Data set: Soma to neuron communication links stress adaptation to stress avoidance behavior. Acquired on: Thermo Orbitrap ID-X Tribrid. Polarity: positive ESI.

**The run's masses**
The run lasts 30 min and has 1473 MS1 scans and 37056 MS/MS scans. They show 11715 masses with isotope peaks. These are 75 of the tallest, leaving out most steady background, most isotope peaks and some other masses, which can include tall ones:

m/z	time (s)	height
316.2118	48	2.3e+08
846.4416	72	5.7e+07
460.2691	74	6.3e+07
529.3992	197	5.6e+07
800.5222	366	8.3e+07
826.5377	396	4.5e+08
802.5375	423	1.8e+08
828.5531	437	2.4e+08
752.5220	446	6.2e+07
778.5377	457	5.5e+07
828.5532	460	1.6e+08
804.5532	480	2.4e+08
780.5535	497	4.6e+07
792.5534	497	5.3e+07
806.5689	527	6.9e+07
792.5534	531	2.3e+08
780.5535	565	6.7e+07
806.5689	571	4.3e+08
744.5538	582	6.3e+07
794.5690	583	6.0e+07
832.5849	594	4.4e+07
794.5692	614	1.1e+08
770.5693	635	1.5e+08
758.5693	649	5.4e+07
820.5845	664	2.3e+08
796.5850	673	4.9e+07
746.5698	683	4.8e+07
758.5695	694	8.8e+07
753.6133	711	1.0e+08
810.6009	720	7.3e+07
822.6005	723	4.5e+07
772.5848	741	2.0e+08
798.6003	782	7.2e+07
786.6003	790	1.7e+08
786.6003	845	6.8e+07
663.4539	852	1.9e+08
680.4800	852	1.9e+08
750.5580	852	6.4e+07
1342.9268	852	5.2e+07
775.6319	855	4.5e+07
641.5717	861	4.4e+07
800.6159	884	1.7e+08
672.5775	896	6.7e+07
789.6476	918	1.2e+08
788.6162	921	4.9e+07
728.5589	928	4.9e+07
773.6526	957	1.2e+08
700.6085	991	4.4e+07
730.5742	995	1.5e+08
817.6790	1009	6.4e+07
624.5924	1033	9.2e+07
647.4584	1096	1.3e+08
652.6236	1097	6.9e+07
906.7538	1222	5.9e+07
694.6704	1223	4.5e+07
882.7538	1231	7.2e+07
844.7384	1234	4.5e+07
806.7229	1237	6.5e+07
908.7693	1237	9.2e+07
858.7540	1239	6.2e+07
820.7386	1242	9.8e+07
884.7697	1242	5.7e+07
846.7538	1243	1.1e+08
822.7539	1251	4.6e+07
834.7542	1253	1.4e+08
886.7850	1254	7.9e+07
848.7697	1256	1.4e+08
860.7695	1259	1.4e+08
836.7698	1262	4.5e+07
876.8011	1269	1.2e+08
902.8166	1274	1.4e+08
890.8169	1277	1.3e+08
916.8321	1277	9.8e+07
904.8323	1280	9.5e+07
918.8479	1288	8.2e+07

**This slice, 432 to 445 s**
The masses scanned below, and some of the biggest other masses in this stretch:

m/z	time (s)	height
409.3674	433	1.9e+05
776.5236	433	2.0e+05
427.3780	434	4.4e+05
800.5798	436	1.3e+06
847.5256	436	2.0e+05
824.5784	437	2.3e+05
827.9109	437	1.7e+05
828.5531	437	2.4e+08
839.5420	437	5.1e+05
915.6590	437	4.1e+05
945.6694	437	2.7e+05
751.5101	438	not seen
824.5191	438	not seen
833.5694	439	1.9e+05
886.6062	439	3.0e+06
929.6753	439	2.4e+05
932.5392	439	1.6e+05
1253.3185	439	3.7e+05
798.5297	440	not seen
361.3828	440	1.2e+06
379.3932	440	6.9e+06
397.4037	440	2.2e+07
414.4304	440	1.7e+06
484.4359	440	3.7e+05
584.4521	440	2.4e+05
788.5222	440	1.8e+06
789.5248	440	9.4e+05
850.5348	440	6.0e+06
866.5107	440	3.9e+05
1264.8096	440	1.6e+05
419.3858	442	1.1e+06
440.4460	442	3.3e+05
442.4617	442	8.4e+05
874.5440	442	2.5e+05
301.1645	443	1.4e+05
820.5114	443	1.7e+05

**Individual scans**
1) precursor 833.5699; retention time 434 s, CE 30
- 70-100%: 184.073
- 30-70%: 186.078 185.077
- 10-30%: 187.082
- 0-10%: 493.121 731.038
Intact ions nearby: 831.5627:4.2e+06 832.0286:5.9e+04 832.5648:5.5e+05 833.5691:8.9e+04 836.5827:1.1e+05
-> Tentative composition C44H83NO11P+. The selected precursor is its M+1 isotope peak.

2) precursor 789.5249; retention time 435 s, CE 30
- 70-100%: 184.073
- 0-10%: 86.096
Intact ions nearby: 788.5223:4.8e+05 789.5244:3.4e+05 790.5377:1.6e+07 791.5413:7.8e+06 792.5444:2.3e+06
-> Tentative composition C45H75NO8P+. The selected precursor is its M+1 isotope peak.

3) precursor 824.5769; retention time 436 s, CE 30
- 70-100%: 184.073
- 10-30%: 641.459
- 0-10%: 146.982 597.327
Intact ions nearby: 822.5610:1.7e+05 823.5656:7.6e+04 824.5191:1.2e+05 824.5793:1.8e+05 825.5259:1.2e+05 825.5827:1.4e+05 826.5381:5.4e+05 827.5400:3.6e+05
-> Likely the lipid PC 38:5;O (C46H82NO9P, [M+H]+).
Peak formulas, by exact mass:
- m/z 184.073 C5H15NO4P+

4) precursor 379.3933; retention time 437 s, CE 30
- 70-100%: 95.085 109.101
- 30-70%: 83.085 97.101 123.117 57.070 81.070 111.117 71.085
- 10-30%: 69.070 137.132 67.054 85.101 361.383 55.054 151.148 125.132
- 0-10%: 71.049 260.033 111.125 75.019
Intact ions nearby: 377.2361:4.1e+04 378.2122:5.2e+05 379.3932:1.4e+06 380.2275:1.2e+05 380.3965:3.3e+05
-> Ion formula C26H51O+; adduct and structure open.
Peak formulas, by exact mass:
- m/z 55.054 C4H7+
- m/z 57.070 C4H9+
- m/z 67.054 C5H7+
- m/z 69.070 C5H9+
- m/z 71.049 C4H7O+
- m/z 71.085 C5H11+
- m/z 81.070 C6H9+
- m/z 83.085 C6H11+
- m/z 85.101 C6H13+
- m/z 95.085 C7H11+
- m/z 97.101 C7H13+
- m/z 109.101 C8H13+
- m/z 111.117 C8H15+
- m/z 123.117 C9H15+
- m/z 125.132 C9H17+
- m/z 137.132 C10H17+
- m/z 151.148 C11H19+
- m/z 361.383 C26H49+

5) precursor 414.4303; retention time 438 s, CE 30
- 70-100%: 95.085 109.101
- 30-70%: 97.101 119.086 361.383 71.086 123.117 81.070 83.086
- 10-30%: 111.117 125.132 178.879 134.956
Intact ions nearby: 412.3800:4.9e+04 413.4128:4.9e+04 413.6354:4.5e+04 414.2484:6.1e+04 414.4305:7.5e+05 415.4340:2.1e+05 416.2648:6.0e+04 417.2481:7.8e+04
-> Ion formula C26H56NO2+; adduct and structure open.
Peak formulas, by exact mass:
- m/z 71.086 C5H11+
- m/z 81.070 C6H9+
- m/z 83.086 C6H11+
- m/z 95.085 C7H11+
- m/z 97.101 C7H13+
- m/z 109.101 C8H13+
- m/z 111.117 C8H15+
- m/z 123.117 C9H15+
- m/z 125.132 C9H17+
- m/z 361.383 C26H49+

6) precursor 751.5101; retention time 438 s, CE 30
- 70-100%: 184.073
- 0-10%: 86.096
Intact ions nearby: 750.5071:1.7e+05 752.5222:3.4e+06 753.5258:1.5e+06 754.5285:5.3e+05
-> Likely the lipid PC 34:6 (C42H72NO8P, [M+H]+). The selected precursor is its M+1 isotope peak.

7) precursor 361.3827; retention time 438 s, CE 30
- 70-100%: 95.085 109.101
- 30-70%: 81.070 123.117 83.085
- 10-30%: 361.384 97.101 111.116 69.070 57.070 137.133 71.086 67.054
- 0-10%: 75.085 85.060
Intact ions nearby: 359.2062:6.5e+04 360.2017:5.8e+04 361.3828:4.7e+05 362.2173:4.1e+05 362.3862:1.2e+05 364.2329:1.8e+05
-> Appears at about the same time as scan 4, which has this ion among its fragments, so it may be a piece broken off in the ion source. From this scan alone: Ion formula C26H49+; adduct and structure open.
Peak formulas, by exact mass:
- m/z 57.070 C4H9+
- m/z 67.054 C5H7+
- m/z 69.070 C5H9+
- m/z 71.086 C5H11+
- m/z 81.070 C6H9+
- m/z 83.085 C6H11+
- m/z 95.085 C7H11+
- m/z 97.101 C7H13+
- m/z 109.101 C8H13+
- m/z 111.116 C8H15+
- m/z 123.117 C9H15+
- m/z 137.133 C10H17+
- m/z 361.384 precursor

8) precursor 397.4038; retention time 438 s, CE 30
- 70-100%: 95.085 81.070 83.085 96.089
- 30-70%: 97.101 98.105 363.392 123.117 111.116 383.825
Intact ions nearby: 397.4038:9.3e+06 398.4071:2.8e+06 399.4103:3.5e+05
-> Comes out with scan 5, and together they fit one molecule, C26H52O2, as [M+NH4]+ there and [M+H]+ here. That would make the ion C26H53O2+.
Possible structures for C26H52O2 [M+H]+ (probability):
- hexacosanoate, CCCCCCCCCCCCCCCCCCCCCCCCCC(=O)O 0.11
- hexacos-9-ene-1,26-diol, OCCCCCCCCC=CCCCCCCCCCCCCCCCCO 0.07
- 26-hydroxy-2-hexacosanone, CC(=O)CCCCCCCCCCCCCCCCCCCCCCCCO 0.05
- 5-hydroxyhexacosan-9-one, CCCCCCCCCCCCCCCCCC(=O)CCCC(O)CCCC 0.03
- something else 0.74
Peak formulas, by exact mass:
- m/z 81.070 C6H9+
- m/z 83.085 C6H11+
- m/z 95.085 C7H11+
- m/z 97.101 C7H13+
- m/z 111.116 C8H15+
- m/z 123.117 C9H15+

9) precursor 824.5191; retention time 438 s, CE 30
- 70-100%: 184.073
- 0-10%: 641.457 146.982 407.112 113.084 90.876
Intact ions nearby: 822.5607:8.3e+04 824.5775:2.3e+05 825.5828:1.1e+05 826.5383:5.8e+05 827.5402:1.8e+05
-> Tentative composition C46H76NNaO8P+.
Peak formulas, by exact mass:
- m/z 641.457 C43H61O4+

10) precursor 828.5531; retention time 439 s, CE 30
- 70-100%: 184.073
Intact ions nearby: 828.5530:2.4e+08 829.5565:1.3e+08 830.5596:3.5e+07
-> Likely formula C48H78NO8P ([M+H]+, ion C48H79NO8P+).
Peak formulas, by exact mass:
- m/z 184.073 C5H15NO4P+

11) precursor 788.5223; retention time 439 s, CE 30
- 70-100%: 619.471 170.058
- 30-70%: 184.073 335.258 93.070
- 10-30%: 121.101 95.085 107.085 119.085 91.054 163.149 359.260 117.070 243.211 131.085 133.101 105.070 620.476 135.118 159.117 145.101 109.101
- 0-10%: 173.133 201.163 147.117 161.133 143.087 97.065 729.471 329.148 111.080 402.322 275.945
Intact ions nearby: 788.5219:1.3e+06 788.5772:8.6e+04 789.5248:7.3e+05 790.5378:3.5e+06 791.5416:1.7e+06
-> Ion formula C45H75NO8P+; adduct and structure open.
Peak formulas, by exact mass:
- m/z 91.054 C7H7+
- m/z 93.070 C7H9+
- m/z 95.085 C7H11+
- m/z 97.065 C6H9O+
- m/z 105.070 C8H9+
- m/z 107.085 C8H11+
- m/z 109.101 C8H13+
- m/z 117.070 C9H9+
- m/z 119.085 C9H11+
- m/z 121.101 C9H13+
- m/z 131.085 C10H11+
- m/z 133.101 C10H13+
- m/z 135.118 C10H15+
- m/z 145.101 C11H13+
- m/z 147.117 C11H15+
- m/z 159.117 C12H15+
- m/z 161.133 C12H17+
- m/z 163.149 C12H19+
- m/z 170.058 C4H13NO4P+
- m/z 173.133 C13H17+
- m/z 184.073 C5H15NO4P+
- m/z 201.163 C15H21+
- m/z 243.211 C18H27+
- m/z 335.258 C21H35O3+
- m/z 359.260 C26H33N+•
- m/z 619.471 C41H63O4+

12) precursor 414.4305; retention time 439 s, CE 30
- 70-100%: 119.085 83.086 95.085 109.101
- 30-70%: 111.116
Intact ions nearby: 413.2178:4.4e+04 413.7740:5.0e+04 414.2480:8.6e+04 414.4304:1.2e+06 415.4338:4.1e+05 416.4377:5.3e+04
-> Comes out with scan 8, and together they fit one molecule, C26H52O2, as [M+H]+ there and [M+NH4]+ here. That would make the ion C26H56NO2+.
Peak formulas, by exact mass:
- m/z 83.086 C6H11+
- m/z 95.085 C7H11+
- m/z 109.101 C8H13+
- m/z 111.116 C8H15+

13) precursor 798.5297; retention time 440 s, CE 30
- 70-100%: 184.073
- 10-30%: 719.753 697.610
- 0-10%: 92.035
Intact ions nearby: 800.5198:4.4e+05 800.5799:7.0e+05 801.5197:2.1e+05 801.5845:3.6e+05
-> Tentative composition C43H77NO10P+. A better scan would help confirm this.
Peak formulas, by exact mass:
- m/z 184.073 C5H15NO4P+

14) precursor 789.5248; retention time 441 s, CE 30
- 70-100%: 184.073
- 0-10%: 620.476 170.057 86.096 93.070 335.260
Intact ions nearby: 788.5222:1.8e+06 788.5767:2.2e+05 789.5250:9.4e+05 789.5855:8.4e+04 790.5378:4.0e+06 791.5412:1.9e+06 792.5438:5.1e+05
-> Tentative composition C45H75NO8P+. Class: Glycerophospholipids. The selected precursor is its M+1 isotope peak.

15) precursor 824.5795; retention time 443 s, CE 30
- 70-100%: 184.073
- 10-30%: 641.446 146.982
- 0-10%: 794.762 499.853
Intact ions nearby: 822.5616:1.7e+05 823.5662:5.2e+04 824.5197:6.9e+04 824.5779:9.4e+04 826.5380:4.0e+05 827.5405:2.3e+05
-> Likely the lipid PC 38:5;O (C46H82NO9P, [M+H]+).
Peak formulas, by exact mass:
- m/z 184.073 C5H15NO4P+

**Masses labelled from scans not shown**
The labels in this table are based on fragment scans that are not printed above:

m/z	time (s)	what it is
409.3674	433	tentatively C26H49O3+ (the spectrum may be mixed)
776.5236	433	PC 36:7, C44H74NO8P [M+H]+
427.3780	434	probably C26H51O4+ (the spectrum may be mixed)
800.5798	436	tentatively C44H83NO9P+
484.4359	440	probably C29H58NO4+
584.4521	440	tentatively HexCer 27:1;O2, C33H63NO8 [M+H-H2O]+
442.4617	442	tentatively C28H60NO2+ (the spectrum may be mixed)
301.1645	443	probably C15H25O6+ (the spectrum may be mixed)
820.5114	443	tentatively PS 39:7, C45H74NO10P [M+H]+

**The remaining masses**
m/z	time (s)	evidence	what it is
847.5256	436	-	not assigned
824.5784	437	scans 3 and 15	likely PC 38:5;O, C46H82NO9P [M+H]+
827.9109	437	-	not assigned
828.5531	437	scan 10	probably C48H78NO8P [M+H]+
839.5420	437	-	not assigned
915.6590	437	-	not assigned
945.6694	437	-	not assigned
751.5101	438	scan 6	perhaps an isotope peak of C42H73NO8P+ (not in the survey scan, so doubtful)
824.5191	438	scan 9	tentatively C46H76NNaO8P+ (not in the survey scan, so doubtful)
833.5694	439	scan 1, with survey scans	probably an isotope peak of 828.5531
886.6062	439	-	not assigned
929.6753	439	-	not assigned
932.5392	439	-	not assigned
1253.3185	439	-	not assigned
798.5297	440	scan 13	tentatively C43H77NO10P+ (not in the survey scan, so doubtful)
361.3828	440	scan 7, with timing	probably [M+H-2H2O]+ of the molecule that gives 397.4037 (C26H52O2)
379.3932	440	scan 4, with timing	probably [M+H-H2O]+ of the molecule that gives 397.4037 (C26H52O2)
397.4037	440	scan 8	probably C26H52O2 [M+H]+
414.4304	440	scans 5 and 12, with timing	probably [M+NH4]+ of the molecule that gives 397.4037 (C26H52O2)
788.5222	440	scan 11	C45H75NO8P+
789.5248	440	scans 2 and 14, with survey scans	probably an isotope peak of 788.5222
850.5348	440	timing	probably [M+Na]+ of the molecule that gives 828.5531 (C48H78NO8P)
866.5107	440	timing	probably [M+K]+ of the molecule that gives 828.5531 (C48H78NO8P)
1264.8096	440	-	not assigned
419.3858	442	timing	probably [M+Na]+ of the molecule that gives 397.4037 (C26H52O2)
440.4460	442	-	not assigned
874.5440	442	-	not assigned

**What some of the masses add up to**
- At 437 s, 3 masses probably come from one molecule, C48H78NO8P: 828.5531 [M+H]+, 850.5348 [M+Na]+ and 866.5107 [M+K]+.
- At 440 s, 5 masses probably come from one molecule, C26H52O2: 397.4037 [M+H]+, 419.3858 [M+Na]+, 414.4304 [M+NH4]+, 379.3932 [M+H-H2O]+ and 361.3828 [M+H-2H2O]+.